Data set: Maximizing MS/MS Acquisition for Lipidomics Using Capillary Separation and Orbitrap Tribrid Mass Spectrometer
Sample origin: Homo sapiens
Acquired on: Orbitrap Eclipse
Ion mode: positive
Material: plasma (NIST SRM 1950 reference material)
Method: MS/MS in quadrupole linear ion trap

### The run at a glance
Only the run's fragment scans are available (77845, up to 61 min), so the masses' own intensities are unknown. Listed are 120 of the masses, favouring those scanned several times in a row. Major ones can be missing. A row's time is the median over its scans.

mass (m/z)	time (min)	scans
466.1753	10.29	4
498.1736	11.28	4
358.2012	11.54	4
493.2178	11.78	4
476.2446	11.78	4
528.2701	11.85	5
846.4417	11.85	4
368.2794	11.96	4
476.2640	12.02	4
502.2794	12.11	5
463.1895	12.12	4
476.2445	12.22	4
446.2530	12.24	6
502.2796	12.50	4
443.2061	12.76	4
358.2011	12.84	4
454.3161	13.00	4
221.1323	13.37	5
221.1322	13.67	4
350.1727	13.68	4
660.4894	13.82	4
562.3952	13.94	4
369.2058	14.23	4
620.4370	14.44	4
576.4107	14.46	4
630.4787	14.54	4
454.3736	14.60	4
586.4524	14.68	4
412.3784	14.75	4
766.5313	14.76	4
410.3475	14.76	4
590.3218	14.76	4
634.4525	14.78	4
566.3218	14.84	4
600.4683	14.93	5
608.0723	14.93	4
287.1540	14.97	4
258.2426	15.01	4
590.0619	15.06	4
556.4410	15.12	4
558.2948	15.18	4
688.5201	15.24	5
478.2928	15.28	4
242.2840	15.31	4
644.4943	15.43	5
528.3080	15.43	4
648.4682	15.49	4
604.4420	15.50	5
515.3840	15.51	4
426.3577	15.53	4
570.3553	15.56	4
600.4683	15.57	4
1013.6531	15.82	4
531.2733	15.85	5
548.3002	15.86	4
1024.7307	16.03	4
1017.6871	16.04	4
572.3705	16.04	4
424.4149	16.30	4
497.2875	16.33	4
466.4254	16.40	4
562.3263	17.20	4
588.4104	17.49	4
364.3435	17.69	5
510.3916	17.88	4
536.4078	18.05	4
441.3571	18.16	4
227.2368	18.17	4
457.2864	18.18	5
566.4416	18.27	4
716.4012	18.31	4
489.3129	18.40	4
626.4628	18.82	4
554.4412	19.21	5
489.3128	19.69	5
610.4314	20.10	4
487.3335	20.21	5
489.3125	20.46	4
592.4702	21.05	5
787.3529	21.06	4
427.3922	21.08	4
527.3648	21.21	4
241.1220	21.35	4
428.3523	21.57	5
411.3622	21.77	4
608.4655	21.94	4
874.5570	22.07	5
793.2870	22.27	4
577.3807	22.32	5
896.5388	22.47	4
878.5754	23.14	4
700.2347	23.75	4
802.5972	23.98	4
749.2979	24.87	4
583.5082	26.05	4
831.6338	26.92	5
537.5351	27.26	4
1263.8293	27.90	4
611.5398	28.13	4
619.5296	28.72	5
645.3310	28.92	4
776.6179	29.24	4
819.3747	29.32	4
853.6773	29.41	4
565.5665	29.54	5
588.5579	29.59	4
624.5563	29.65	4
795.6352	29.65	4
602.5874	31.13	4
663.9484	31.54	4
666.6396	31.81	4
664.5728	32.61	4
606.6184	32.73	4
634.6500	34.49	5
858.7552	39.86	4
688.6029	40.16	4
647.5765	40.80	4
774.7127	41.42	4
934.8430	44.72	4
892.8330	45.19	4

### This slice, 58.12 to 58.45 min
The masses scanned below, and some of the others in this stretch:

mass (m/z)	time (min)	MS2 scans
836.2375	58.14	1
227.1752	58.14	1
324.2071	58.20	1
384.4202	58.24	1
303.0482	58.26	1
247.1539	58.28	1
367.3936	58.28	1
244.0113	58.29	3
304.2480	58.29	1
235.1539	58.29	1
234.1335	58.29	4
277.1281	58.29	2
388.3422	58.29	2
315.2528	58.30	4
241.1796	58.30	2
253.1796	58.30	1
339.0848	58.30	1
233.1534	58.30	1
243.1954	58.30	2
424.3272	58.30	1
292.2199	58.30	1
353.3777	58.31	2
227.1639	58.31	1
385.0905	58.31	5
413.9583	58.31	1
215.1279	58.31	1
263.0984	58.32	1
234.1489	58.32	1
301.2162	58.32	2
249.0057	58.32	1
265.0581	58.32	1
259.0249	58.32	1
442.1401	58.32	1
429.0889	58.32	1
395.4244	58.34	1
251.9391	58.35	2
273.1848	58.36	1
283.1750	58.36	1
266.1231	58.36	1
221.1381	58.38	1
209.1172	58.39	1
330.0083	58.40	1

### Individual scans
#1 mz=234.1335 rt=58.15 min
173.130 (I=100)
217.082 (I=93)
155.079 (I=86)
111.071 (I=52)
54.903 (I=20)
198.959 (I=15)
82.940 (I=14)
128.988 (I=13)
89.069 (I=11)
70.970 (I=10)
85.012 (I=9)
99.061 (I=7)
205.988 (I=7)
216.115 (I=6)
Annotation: Ion formula probably C10H20NO5+. Another ion of the same compound would help confirm this. Some main peaks are unassigned, so the spectrum may be mixed.

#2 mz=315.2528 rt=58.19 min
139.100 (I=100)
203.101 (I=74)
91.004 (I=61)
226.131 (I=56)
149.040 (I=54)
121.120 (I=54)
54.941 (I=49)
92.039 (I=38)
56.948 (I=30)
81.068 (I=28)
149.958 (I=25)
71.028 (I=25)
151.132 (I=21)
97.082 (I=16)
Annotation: Ion formula probably C18H35O4+. A better scan would help confirm this. Some main peaks are unassigned, so the spectrum may be mixed.

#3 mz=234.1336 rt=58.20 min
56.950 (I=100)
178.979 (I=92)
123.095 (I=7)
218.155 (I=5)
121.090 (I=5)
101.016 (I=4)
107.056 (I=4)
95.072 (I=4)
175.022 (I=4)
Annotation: Ion formula probably C10H20NO5+. Another ion of the same compound would help confirm this. Some main peaks are unassigned, so the spectrum may be mixed.

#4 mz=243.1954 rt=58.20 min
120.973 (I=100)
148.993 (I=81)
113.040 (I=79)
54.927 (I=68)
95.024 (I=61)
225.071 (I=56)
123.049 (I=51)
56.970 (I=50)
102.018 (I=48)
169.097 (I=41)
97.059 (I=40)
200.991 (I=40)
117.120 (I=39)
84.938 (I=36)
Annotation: Ion formula probably C14H27O3+. Another ion of the same compound would help confirm this. Some main peaks are unassigned, so the spectrum may be mixed.

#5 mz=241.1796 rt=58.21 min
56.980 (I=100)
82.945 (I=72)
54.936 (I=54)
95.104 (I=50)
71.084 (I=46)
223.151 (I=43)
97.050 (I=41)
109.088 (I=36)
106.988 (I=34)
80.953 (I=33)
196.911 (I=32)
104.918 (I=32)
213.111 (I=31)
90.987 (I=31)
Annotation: Unassigned.

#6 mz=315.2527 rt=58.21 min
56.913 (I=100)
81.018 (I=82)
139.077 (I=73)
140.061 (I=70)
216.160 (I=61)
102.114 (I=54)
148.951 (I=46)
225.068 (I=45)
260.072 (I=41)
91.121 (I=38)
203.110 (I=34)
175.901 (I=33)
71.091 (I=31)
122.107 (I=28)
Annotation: Ion formula probably C18H35O4+. A better scan would help confirm this. Some main peaks are unassigned, so the spectrum may be mixed.

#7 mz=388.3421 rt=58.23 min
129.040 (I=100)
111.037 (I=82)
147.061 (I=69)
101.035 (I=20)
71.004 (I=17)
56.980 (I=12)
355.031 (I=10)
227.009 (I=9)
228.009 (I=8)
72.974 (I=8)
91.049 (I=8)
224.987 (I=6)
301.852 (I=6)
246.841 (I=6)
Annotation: Ion formula probably C22H46NO4+. A better scan would help confirm this. Some main peaks are unassigned, so the spectrum may be mixed.

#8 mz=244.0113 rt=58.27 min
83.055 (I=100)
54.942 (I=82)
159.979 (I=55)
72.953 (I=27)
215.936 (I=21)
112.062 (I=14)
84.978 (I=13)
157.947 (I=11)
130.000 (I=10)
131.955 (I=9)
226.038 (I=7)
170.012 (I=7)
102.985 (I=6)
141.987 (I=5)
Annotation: Likely inorganic or metal-containing ion.

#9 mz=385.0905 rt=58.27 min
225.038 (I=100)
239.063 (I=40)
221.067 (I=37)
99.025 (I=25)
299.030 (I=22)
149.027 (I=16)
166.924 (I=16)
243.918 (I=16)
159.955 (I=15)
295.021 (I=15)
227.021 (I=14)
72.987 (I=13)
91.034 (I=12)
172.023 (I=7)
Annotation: Likely siloxane background ion. A better scan would help confirm this.

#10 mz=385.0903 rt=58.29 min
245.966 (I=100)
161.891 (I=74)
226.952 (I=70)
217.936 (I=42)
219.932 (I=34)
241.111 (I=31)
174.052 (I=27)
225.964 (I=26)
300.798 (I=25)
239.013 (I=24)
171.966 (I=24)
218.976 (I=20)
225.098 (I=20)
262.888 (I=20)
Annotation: Likely siloxane background ion. A better scan would help confirm this.

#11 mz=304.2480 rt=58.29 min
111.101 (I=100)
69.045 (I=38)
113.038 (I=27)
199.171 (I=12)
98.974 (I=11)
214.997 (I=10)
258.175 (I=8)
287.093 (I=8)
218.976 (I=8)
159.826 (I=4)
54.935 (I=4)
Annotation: Ion formula C16H34NO4+; adduct and structure open. A better scan would help confirm this. Some main peaks are unassigned, so the spectrum may be mixed.

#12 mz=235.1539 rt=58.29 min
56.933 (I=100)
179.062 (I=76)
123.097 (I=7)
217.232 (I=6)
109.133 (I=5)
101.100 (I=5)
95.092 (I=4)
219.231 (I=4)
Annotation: Ion formula C11H23O5+; adduct and structure open. A better scan would help confirm this.

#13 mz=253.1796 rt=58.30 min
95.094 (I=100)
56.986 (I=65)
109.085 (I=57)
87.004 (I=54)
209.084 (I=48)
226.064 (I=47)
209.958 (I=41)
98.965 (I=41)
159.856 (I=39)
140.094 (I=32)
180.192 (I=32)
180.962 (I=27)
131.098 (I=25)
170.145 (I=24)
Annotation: Unknown.

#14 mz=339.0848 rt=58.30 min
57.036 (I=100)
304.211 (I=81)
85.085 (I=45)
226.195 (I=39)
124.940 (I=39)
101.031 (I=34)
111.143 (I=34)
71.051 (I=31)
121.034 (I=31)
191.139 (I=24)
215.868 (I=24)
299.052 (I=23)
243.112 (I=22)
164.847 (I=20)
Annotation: No annotation.

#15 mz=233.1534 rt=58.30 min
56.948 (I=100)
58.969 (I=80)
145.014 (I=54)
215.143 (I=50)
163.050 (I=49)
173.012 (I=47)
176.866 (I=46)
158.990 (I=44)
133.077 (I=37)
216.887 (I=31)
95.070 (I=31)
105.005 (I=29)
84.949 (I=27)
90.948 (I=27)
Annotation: Precursor loses H2O to 215.143.

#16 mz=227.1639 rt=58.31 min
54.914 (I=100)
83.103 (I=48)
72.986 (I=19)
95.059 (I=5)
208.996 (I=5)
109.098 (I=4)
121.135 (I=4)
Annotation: Ion formula C13H23O3+; adduct and structure open. A better scan would help confirm this. Some main peaks are unassigned, so the spectrum may be mixed.

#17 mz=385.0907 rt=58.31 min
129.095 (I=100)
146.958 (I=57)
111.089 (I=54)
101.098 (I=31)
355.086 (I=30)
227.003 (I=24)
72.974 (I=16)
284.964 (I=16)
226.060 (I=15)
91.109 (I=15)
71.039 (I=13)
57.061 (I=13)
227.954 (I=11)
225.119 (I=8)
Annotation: Likely siloxane background ion. A better scan would help confirm this.

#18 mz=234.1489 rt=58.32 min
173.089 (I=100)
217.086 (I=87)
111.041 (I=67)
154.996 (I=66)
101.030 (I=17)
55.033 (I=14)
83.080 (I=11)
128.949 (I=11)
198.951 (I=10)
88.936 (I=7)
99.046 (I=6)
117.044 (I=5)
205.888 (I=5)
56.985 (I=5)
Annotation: Ion formula probably C14H20NO2+. Some main peaks are unassigned, so the spectrum may be mixed.

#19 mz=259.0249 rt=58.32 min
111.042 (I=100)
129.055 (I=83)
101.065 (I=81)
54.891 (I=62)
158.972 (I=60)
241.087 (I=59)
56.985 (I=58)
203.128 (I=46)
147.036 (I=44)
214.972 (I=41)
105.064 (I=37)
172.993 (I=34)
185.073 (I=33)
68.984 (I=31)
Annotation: Unknown.

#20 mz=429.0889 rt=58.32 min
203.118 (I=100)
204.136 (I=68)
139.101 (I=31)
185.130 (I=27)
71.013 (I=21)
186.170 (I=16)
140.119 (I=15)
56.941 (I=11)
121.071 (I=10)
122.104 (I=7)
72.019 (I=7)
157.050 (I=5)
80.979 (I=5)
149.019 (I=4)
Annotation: Unassigned.

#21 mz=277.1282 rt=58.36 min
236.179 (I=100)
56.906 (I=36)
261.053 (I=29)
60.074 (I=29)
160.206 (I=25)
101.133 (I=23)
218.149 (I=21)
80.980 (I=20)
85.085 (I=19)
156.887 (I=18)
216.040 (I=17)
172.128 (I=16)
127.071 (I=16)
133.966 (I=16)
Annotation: Ion formula probably C12H21O7+. Some main peaks are unassigned, so the spectrum may be mixed.

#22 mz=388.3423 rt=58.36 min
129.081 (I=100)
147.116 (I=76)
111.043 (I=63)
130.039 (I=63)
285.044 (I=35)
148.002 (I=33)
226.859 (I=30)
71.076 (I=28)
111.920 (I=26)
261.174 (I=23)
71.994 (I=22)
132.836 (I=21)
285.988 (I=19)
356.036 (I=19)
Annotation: Assigned product ions: 147.116 C11H15+, 111.043 C6H7O2+. Ion formula probably C22H46NO4+. Some main peaks are unassigned, so the spectrum may be mixed.

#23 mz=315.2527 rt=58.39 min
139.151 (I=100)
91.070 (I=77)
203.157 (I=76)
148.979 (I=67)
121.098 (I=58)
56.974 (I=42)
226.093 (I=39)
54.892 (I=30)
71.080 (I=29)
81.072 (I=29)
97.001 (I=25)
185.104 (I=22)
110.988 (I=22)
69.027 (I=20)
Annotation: Ion formula probably C18H35O4+. A better scan would help confirm this. Some main peaks are unassigned, so the spectrum may be mixed.

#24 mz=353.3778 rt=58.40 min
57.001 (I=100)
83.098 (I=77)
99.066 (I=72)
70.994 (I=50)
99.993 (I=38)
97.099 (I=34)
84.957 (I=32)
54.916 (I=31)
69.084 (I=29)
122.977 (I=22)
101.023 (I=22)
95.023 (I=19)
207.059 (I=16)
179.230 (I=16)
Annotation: No annotation.

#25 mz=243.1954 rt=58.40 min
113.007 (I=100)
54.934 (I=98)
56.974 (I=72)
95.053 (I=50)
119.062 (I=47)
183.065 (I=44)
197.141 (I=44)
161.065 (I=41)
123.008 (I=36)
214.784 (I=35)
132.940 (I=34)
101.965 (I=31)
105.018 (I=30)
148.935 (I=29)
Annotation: No annotation.

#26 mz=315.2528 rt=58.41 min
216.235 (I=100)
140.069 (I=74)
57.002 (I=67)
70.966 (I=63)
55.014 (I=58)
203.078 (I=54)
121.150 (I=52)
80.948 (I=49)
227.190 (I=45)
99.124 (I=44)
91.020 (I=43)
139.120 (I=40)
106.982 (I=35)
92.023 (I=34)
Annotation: Ion formula probably C18H35O4+. A better scan would help confirm this. Some main peaks are unassigned, so the spectrum may be mixed.

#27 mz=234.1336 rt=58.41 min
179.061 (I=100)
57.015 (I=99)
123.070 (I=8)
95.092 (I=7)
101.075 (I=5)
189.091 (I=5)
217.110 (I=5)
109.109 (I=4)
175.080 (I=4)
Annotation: Ion formula probably C10H20NO5+. Another ion of the same compound would help confirm this. Some main peaks are unassigned, so the spectrum may be mixed.

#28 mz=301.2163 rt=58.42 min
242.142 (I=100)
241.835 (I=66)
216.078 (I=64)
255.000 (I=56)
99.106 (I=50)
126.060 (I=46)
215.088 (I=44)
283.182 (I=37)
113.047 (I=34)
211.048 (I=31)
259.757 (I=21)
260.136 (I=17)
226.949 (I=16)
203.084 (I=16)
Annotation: Precursor loses C3H9N to 242.142.

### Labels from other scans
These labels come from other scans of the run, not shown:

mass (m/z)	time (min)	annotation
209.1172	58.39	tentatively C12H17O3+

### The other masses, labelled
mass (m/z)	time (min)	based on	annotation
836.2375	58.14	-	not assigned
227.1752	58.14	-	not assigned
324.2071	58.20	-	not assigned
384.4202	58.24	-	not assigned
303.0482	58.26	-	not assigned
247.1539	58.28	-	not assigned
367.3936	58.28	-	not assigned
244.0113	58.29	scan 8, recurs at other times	probably an inorganic or metal-containing ion (perhaps background, or a peak's tail)
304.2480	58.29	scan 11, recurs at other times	probably C16H34NO4+ (the spectrum may be mixed) (perhaps background, or a peak's tail)
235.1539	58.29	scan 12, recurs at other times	probably C11H23O5+ (perhaps background, or a peak's tail)
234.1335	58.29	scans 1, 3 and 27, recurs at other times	tentatively C10H20NO5+ (the spectrum may be mixed) (perhaps background, or a peak's tail)
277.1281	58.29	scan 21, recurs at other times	tentatively C12H21O7+ (the spectrum may be mixed) (perhaps background, or a peak's tail)
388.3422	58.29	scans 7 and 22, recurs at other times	tentatively C22H46NO4+ (the spectrum may be mixed) (perhaps background, or a peak's tail)
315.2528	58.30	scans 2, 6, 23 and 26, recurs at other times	tentatively C18H35O4+ (the spectrum may be mixed) (perhaps background, or a peak's tail)
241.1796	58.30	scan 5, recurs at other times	not assigned (perhaps background, or a peak's tail)
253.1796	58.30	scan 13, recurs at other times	not assigned (perhaps background, or a peak's tail)
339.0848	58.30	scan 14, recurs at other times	not assigned (perhaps background, or a peak's tail)
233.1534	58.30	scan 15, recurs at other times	not assigned (perhaps background, or a peak's tail)
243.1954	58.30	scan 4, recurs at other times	tentatively C14H27O3+ (the spectrum may be mixed) (perhaps background, or a peak's tail)
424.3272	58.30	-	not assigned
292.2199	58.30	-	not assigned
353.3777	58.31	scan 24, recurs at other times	not assigned (perhaps background, or a peak's tail)
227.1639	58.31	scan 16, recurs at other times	probably C13H23O3+ (the spectrum may be mixed) (perhaps background, or a peak's tail)
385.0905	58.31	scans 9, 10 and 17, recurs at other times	probably a siloxane background ion (perhaps background, or a peak's tail)
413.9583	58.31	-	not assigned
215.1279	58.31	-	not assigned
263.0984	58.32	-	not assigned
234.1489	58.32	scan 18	tentatively C14H20NO2+ (the spectrum may be mixed)
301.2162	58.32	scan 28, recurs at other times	not assigned (perhaps background, or a peak's tail)
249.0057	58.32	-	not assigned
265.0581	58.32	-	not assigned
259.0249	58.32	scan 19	not assigned
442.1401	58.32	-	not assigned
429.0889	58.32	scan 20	not assigned
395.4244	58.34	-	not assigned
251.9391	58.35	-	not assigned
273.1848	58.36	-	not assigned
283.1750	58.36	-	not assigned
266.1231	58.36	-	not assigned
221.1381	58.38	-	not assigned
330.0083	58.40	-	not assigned